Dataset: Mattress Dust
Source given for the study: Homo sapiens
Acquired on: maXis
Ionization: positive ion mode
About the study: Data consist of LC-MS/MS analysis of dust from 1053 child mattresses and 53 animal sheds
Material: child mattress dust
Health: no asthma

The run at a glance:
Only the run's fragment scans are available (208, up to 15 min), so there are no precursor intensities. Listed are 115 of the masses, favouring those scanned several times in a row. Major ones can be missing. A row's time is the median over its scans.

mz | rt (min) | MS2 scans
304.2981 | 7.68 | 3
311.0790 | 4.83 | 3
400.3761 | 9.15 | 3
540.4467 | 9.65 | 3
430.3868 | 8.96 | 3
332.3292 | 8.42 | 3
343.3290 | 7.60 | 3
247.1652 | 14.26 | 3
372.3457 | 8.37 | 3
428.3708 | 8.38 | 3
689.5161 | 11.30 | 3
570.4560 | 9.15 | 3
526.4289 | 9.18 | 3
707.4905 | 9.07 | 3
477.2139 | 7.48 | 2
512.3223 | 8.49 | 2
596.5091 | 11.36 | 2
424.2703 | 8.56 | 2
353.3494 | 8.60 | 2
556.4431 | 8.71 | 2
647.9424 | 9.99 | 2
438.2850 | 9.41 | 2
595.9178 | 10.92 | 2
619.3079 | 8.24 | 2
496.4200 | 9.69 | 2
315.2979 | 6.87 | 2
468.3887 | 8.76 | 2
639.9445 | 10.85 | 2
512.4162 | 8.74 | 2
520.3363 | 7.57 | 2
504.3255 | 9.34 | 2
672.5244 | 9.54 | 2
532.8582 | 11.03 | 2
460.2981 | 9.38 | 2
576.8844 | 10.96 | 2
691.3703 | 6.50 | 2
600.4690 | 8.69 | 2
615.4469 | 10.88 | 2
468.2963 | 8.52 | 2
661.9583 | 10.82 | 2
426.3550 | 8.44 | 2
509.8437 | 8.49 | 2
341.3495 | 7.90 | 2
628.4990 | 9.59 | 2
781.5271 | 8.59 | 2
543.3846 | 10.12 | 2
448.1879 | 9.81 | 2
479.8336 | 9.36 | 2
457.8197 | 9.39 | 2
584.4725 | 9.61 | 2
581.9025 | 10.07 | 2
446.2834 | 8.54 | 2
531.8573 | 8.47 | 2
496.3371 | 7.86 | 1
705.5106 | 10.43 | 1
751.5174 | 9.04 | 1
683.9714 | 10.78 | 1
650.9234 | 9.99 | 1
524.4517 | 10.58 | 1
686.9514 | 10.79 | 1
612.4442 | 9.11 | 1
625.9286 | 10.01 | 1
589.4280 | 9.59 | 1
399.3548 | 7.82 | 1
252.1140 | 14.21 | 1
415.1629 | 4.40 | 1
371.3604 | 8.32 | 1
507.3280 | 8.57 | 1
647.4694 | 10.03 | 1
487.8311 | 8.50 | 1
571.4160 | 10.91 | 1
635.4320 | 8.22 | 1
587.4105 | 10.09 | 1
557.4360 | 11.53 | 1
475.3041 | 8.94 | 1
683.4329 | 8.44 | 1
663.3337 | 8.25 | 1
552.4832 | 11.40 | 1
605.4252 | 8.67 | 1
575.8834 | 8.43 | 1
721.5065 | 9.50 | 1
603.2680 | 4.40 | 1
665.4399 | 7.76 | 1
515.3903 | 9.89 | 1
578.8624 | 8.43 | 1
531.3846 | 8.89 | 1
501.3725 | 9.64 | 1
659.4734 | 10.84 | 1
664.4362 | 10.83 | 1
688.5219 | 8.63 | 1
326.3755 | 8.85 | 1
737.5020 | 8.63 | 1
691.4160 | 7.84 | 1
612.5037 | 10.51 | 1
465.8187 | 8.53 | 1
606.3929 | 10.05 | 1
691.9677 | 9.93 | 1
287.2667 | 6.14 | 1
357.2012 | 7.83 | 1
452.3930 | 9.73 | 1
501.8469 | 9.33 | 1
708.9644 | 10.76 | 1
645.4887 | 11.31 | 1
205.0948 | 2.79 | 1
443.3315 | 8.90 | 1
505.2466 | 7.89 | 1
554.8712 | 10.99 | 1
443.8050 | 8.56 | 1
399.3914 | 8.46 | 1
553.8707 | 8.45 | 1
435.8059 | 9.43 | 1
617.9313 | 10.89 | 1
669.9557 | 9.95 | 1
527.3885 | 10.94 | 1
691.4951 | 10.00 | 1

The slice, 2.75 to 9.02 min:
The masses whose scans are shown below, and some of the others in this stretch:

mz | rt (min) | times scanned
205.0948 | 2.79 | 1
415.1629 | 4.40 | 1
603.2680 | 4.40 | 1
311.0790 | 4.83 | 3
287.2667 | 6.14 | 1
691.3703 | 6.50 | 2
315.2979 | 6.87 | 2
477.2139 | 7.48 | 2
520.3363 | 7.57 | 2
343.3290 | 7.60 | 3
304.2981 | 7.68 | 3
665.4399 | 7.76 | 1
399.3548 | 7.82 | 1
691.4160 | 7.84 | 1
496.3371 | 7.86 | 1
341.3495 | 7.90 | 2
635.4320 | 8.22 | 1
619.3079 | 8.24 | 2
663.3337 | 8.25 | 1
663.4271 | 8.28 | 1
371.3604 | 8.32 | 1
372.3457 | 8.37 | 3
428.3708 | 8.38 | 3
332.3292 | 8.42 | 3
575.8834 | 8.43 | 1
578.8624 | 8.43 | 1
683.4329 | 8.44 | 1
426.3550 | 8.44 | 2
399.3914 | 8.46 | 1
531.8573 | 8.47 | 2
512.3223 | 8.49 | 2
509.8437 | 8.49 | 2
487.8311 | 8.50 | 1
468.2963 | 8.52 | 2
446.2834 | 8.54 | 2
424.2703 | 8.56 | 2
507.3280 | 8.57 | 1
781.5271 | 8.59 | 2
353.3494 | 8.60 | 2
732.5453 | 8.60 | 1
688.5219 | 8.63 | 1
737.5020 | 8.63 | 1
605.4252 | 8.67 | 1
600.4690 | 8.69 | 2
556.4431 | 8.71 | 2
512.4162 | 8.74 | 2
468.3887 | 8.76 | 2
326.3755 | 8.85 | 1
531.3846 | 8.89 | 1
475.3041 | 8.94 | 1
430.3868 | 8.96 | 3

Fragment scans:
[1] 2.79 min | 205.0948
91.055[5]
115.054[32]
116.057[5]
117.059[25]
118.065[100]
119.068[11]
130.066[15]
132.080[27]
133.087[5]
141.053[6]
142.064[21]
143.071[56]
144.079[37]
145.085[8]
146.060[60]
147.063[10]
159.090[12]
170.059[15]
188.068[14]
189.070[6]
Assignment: [M+H]+ of C11H12N2O2, probably Tryptophan, NC(Cc1c[nH]c2ccccc12)C(=O)O. (p = 0.72).
Ranked candidates for C11H12N2O2 [M+H]+:
  Tryptophan, NC(Cc1c[nH]c2ccccc12)C(=O)O, p=0.72
  none of these, p=0.28
Peak formulas, by exact mass:
  170.059 = C11H8NO+ (loss of H2O + NH3)
  146.060 = C9H8NO+ (loss of C2H5NO)
  144.079 = C10H10N+ (loss of CH3NO2)
  142.064 = C10H8N+ (loss of CH5NO2)
  132.080 = C9H10N+ (piece *Cc1c[nH]c2ccccc12)
  130.066 = C9H8N+ indolylmethyl (quinolinium)
  118.065 = C8H8N+ (piece *c1c[nH]c2ccccc12)
  115.054 = C9H7+ (loss of C2H6N2O2)
  91.055 = C7H7+

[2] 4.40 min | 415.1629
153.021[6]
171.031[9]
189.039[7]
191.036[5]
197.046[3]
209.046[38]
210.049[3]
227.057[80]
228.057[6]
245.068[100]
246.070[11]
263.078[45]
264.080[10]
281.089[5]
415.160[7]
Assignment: Formula candidates: C20H23N4O6+, score 0.09.

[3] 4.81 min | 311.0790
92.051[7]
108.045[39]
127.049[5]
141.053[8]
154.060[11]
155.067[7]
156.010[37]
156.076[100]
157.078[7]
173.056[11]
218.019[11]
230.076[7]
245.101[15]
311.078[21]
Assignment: [M+H]+ of C12H14N4O4S, probably Sulfadimethoxine, COc1cc(NS(=O)(=O)c2ccc(N)cc2)nc(OC)n1. (p = 0.78). Likely class: Benzene and substituted derivatives.
Ranked candidates for C12H14N4O4S [M+H]+:
  Sulfadimethoxine, COc1cc(NS(=O)(=O)c2ccc(N)cc2)nc(OC)n1, p=0.78
  sulphamoprine, COc1cc(OC)nc(NS(=O)(=O)c2ccc(N)cc2)n1, p=0.09
  Sulfadoxine, COc1ncnc(NS(=O)(=O)c2ccc(N)cc2)c1OC, p=0.05
  none of these, p=0.08
Peak formulas, by exact mass:
  311.078 = precursor
  245.101 = C12H13N4O2+ (loss of H2O2S)
  173.056 = C6H9N2O4+
  156.076 = C6H10N3O2+ (piece *Nc1cc(OC)nc(OC)n1)
  154.060 = C6H8N3O2+ (piece *Nc1cc(OC)nc(OC)n1)
  127.049 = C5H7N2O2+
  108.045 = C6H6NO+

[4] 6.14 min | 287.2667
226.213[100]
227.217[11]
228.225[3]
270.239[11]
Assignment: Tentative composition C16H35N2O2+. A better scan would help confirm this. Some main peaks are unassigned, so the spectrum may be mixed.

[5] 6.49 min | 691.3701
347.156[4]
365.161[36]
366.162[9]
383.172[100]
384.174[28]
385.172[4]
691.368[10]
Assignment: Formula candidates: C37H55O12+, score 0.19.

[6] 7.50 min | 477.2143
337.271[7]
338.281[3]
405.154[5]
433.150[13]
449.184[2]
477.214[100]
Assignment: Formula candidates: C20H40NaO7P2+, score 0.50. Losses from the precursor: C2H4 to 449.184.

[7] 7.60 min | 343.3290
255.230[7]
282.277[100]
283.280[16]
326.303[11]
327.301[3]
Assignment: Ion C20H43N2O2+, likely [M+H]+ of C20H42N2O2; structure open. (p = 0.99).
Peak formulas, by exact mass:
  326.303 = C20H40NO2+ (loss of NH3)
  282.277 = C18H36NO+ (loss of C2H7NO)
  255.230 = C16H31O2+ (loss of C4H12N2)

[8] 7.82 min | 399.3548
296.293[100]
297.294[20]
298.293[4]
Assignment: [M+H]+ of C23H46N2O3; probably pendecamaine, CCCCCCCCCCCCCCCC(=O)NCCC[N+](C)(C)CC(=O)[O-] or a near isomer. (p = 0.80). Likely class: Carboxylic acids and derivatives.
Peak formulas, by exact mass:
  296.293 = C19H38NO+

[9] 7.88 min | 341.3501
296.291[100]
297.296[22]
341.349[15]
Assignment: Ion C21H45N2O+, likely [M+H]+ of C21H44N2O; structure open. (p = 0.99).
Ranked candidates for C21H44N2O [M+H]+:
  N-[3-(dimethylamino)propyl]hexadecanamide, CCCCCCCCCCCCCCCC(=O)NCCCN(C)C, p=0.42
  N-[2-(dimethylamino)ethyl]-N-methylhexadecanamide, CCCCCCCCCCCCCCCC(=O)N(C)CCN(C)C, p=0.05
  N-[2-(dimethylamino)ethyl]heptadecanamide, CCCCCCCCCCCCCCCCC(=O)NCCN(C)C, p=0.04
  none of these, p=0.49
Peak formulas, by exact mass:
  341.349 = precursor
  296.291 = C19H38NO+ (loss of C2H7N)

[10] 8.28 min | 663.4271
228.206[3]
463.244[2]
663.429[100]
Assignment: Tentatively CCCCCCCCCCCC(=O)OCCOCCOCCOCCOCCOCCOCCOCCOCCOCCO or a related isomer (C32H64O12, [M+Na]+). A better scan would help confirm this. (p = 0.57)

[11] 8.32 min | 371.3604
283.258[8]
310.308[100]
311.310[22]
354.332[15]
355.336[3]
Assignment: Ion C22H47N2O2+, likely [M+H]+ of C22H46N2O2; structure open. (p = 0.99).
Peak formulas, by exact mass:
  354.332 = C22H44NO2+ (loss of NH3)
  310.308 = C20H40NO+ (loss of C2H7NO)

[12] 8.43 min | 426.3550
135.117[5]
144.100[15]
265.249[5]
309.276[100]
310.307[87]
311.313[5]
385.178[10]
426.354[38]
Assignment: Formula candidates: C25H48NO4+, score 0.37. Fragments with one fitting formula: 135.117 C10H15+.

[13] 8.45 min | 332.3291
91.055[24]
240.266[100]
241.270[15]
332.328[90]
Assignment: Tentatively dodecyl-[(4-ethylphenyl)methyl]-dimethylazanium, CCCCCCCCCCCC[N+](C)(C)Cc1ccc(CC)cc1 or a related isomer (C23H42N, [M]+). A better scan would help confirm this. (p = 0.53).
Peak formulas, by exact mass:
  332.328 = precursor
  240.266 = C16H34N+ (loss of C7H8)
  91.055 = C7H7+

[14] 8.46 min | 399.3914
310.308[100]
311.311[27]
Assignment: Ion C24H51N2O2+, likely [M]+ of C24H51N2O2; structure open. (p = 0.82).
Ranked candidates:
  2-hydroxyethyl-dimethyl-[2-(octadecanoylamino)ethyl]azanium, CCCCCCCCCCCCCCCCCC(=O)NCC[N+](C)(C)CCO as [M]+, p=0.12
  CCCCCCCCCCCCCCCCC(=O)NCCC[N+](C)(C)CCO as [M]+, p=0.11
  N-[2-[ethyl(2-hydroxyethyl)amino]ethyl]octadecanamide, CCCCCCCCCCCCCCCCCC(=O)NCCN(CC)CCO as [M+H]+, p=0.03
  none of these, p=0.74
Peak formulas, by exact mass:
  310.308 = C20H40NO+ (loss of C4H11NO)

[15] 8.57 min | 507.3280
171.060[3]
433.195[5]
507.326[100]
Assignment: Tentative composition C29H47O7+. A better scan would help confirm this.

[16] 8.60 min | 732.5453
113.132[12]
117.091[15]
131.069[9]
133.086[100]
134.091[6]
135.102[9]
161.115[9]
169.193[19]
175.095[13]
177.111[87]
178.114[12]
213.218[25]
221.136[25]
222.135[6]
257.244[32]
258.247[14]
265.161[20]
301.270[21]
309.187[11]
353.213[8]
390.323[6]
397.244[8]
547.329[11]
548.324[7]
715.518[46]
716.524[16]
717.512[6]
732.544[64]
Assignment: [M+NH4]+ of C36H74O13; probably CCCCCCCCCCCCOCCOCCOCCOCCOCCOCCOCCOCCOCCOCCOCCOCCO or a near isomer. (p = 0.75).
Peak formulas, by exact mass:
  732.544 = precursor
  715.518 = C36H75O13+ (loss of NH3)
  548.324 = C23H50NO13+
  547.329 = C24H51O13+
  397.244 = C18H37O9+
  390.323 = C21H44NO5+
  265.161 = C19H21O+
  222.135 = C9H20NO5+
  221.136 = C10H21O5+
  175.095 = C8H15O4+
  169.193 = C12H25+
  135.102 = C6H15O3+
  131.069 = C6H11O3+
  117.091 = C6H13O2+
  113.132 = C8H17+

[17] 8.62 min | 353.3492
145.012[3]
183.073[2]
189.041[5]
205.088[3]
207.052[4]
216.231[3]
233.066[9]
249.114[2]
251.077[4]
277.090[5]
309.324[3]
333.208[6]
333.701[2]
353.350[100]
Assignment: Tentative composition C22H45N2O+. A better scan would help confirm this.

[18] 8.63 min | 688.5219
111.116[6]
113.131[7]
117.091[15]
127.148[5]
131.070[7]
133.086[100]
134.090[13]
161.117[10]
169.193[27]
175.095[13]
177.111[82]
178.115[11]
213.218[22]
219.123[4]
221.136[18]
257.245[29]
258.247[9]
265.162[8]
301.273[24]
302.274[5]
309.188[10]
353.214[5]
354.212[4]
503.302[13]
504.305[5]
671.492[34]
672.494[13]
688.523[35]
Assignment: Tentatively CCCCCCCCCCCCOCCOCCOCCOCCOCCOCCOCCOCCOCCOCCOCCO or a related isomer (C34H70O12, [M+NH4]+). (p = 0.61). Likely class: Organooxygen compounds.
Peak formulas, by exact mass:
  688.523 = precursor
  671.492 = C34H71O12+ (loss of NH3)
  503.302 = C22H47O12+
  354.212 = C15H32NO8+
  301.273 = C18H37O3+
  265.162 = C12H25O6+
  257.245 = C16H33O2+
  221.136 = C10H21O5+
  219.123 = C10H19O5+
  175.095 = C8H15O4+
  169.193 = C12H25+
  161.117 = C8H17O3+
  131.070 = C6H11O3+
  127.148 = C9H19+
  117.091 = C6H13O2+
  113.131 = C8H17+
  111.116 = C8H15+

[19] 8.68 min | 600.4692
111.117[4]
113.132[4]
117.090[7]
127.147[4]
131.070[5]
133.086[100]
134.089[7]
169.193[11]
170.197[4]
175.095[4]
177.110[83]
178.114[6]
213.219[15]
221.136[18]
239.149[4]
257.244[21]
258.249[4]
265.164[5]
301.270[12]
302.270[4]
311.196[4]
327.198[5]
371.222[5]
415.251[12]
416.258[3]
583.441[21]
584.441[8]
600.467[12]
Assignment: Tentatively Polidocanol, CCCCCCCCCCCCOCCOCCOCCOCCOCCOCCOCCOCCOCCO or a related isomer (C30H62O10, [M+NH4]+). (p = 0.58).
Peak formulas, by exact mass:
  600.467 = precursor
  583.441 = C30H63O10+ (loss of NH3)
  415.251 = C18H39O10+
  301.270 = C18H37O3+
  265.164 = C12H25O6+
  257.244 = C16H33O2+
  221.136 = C10H21O5+
  213.219 = C14H29O+
  175.095 = C8H15O4+
  169.193 = C12H25+
  131.070 = C6H11O3+
  117.090 = C6H13O2+
  113.132 = C8H17+

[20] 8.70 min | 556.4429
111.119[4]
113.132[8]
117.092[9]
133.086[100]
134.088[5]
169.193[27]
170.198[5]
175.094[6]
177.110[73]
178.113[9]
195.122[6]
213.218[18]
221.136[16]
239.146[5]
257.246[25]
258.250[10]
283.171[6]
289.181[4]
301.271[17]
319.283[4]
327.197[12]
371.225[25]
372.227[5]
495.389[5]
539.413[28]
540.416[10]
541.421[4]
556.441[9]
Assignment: Tentatively Octaethylene glycol monododecyl ether, CCCCCCCCCCCCOCCOCCOCCOCCOCCOCCOCCOCCO or a related isomer (C28H58O9, [M+NH4]+). (p = 0.60).
Peak formulas, by exact mass:
  556.441 = precursor
  539.413 = C28H59O9+ (loss of NH3)
  495.389 = C26H55O8+ (loss of C2H7NO)
  371.225 = C16H35O9+
  301.271 = C18H37O3+
  289.181 = C18H25O3+
  257.246 = C16H33O2+
  239.146 = C10H23O6+
  195.122 = C8H19O5+
  169.193 = C12H25+
  117.092 = C6H13O2+
  113.132 = C8H17+

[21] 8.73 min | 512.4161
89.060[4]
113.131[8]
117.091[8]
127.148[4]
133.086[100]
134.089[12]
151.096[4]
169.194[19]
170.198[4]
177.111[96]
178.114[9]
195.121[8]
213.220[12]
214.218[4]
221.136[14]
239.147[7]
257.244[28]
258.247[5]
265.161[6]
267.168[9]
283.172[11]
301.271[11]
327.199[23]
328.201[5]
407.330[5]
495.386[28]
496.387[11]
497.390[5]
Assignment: Tentatively Dodecylheptaglycol, CCCCCCCCCCCCOCCOCCOCCOCCOCCOCCOCCO or a related isomer (C26H54O8, [M+NH4]+). (p = 0.64).
Peak formulas, by exact mass:
  495.386 = C26H55O8+ (loss of NH3)
  327.199 = C14H31O8+
  283.172 = C12H27O7+
  239.147 = C10H23O6+
  221.136 = C10H21O5+
  213.220 = C14H29O+
  195.121 = C8H19O5+
  169.194 = C12H25+
  127.148 = C9H19+
  117.091 = C6H13O2+
  113.131 = C8H17+

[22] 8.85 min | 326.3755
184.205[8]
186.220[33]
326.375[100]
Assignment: Tentatively Didecyl-dimethylammonium, CCCCCCCCCC[N+](C)(C)CCCCCCCCCC or a related isomer (C22H48N, [M]+). (p = 0.63). Likely class: Organonitrogen compounds. A better scan would help confirm this.
Peak formulas, by exact mass:
  326.375 = precursor
  186.220 = C12H28N+
  184.205 = C12H26N+

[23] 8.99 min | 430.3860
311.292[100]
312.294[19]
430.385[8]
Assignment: Tentatively bis(2-hydroxyethyl)-methyl-(2-octadecanoyloxyethyl)azanium, CCCCCCCCCCCCCCCCCC(=O)OCC[N+](C)(CCO)CCO or a related isomer (C25H52NO4, [M]+). (p = 0.62).
Peak formulas, by exact mass:
  430.385 = precursor
  311.292 = C20H39O2+

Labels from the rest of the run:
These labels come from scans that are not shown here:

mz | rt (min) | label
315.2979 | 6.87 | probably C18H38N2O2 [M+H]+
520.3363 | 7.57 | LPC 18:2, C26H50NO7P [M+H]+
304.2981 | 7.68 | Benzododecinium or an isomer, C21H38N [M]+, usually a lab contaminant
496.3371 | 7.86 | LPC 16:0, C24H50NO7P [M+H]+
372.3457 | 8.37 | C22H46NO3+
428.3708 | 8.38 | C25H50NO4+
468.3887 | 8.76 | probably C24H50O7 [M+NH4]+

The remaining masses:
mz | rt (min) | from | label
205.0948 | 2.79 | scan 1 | likely Tryptophan, C11H12N2O2 [M+H]+
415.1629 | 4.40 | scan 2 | unassigned
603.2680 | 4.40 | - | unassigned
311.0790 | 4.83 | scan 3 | likely Sulfadimethoxine, C12H14N4O4S [M+H]+, often an added standard
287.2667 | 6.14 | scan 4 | tentatively C16H35N2O2+ (the spectrum may be mixed)
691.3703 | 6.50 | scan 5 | unassigned
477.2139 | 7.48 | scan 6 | unassigned
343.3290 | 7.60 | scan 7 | probably C20H42N2O2 [M+H]+
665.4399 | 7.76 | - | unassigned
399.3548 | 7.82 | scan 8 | likely pendecamaine or an isomer, C23H46N2O3 [M+H]+, usually a lab contaminant
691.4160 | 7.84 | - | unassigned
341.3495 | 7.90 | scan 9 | probably C21H44N2O [M+H]+
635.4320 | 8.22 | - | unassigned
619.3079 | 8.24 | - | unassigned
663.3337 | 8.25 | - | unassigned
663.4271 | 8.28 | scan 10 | tentatively CCCCCCCCCCCC(=O)OCCOCCOCCOCCOCCOCCOCCOCCOCCOCCO or an isomer, C32H64O12 [M+Na]+, usually a lab contaminant
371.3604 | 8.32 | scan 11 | probably C22H46N2O2 [M+H]+
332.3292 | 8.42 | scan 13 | tentatively dodecyl-[(4-ethylphenyl)methyl]-dimethylazanium or an isomer, C23H42N [M]+, usually a lab contaminant
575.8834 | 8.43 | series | likely a PEG-type polymer or detergent, in a series with steps of C2H4O
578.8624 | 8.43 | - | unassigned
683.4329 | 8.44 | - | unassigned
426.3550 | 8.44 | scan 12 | unassigned
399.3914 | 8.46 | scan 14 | probably C24H51N2O2 [M]+
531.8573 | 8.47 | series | likely a PEG-type polymer or detergent, in a series with steps of C2H4O
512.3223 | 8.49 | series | likely a PEG-type polymer or detergent, in a series with steps of C2H4O
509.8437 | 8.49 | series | likely a PEG-type polymer or detergent, in a series with steps of C2H4O
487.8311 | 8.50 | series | likely a PEG-type polymer or detergent, in a series with steps of C2H4O
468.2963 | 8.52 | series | likely a PEG-type polymer or detergent, in a series with steps of C2H4O
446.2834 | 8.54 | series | likely a PEG-type polymer or detergent, in a series with steps of C2H4O
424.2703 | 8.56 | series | likely a PEG-type polymer or detergent, in a series with steps of C2H4O
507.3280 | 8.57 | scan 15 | tentatively C29H47O7+
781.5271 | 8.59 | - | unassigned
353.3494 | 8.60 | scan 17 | tentatively C22H45N2O+
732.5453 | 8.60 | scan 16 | likely CCCCCCCCCCCCOCCOCCOCCOCCOCCOCCOCCOCCOCCOCCOCCOCCO or an isomer, C36H74O13 [M+NH4]+, usually a lab contaminant
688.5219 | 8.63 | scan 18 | tentatively CCCCCCCCCCCCOCCOCCOCCOCCOCCOCCOCCOCCOCCOCCOCCO or an isomer, C34H70O12 [M+NH4]+, usually a lab contaminant
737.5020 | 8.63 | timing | probably [M+Na]+ of the molecule that gives 732.5453 (C36H74O13), usually a lab contaminant
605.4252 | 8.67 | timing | probably [M+Na]+ of the molecule that gives 600.4690 (tentatively Polidocanol or an isomer), usually a lab contaminant
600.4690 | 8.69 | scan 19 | tentatively Polidocanol or an isomer, C30H62O10 [M+NH4]+, usually a lab contaminant
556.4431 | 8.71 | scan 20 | tentatively Octaethylene glycol monododecyl ether or an isomer, C28H58O9 [M+NH4]+, usually a lab contaminant
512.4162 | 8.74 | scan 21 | tentatively Dodecylheptaglycol or an isomer, C26H54O8 [M+NH4]+, usually a lab contaminant
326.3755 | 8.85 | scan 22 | tentatively Didecyl-dimethylammonium or an isomer, C22H48N [M]+, usually a lab contaminant
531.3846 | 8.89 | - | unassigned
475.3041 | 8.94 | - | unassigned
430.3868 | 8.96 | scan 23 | tentatively bis(2-hydroxyethyl)-methyl-(2-octadecanoyloxyethyl)azanium or an isomer, C25H52NO4 [M]+, usually a lab contaminant

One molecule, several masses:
- At 8.60 min, 2 masses probably come from one molecule, likely CCCCCCCCCCCCOCCOCCOCCOCCOCCOCCOCCOCCOCCOCCOCCOCCO or an isomer (C36H74O13), usually a lab contaminant: 732.5453 [M+NH4]+ and 737.5020 [M+Na]+.
- At 8.69 min, 2 masses probably come from one molecule, tentatively Polidocanol or an isomer (C30H62O10), usually a lab contaminant: 600.4690 [M+NH4]+ and 605.4252 [M+Na]+.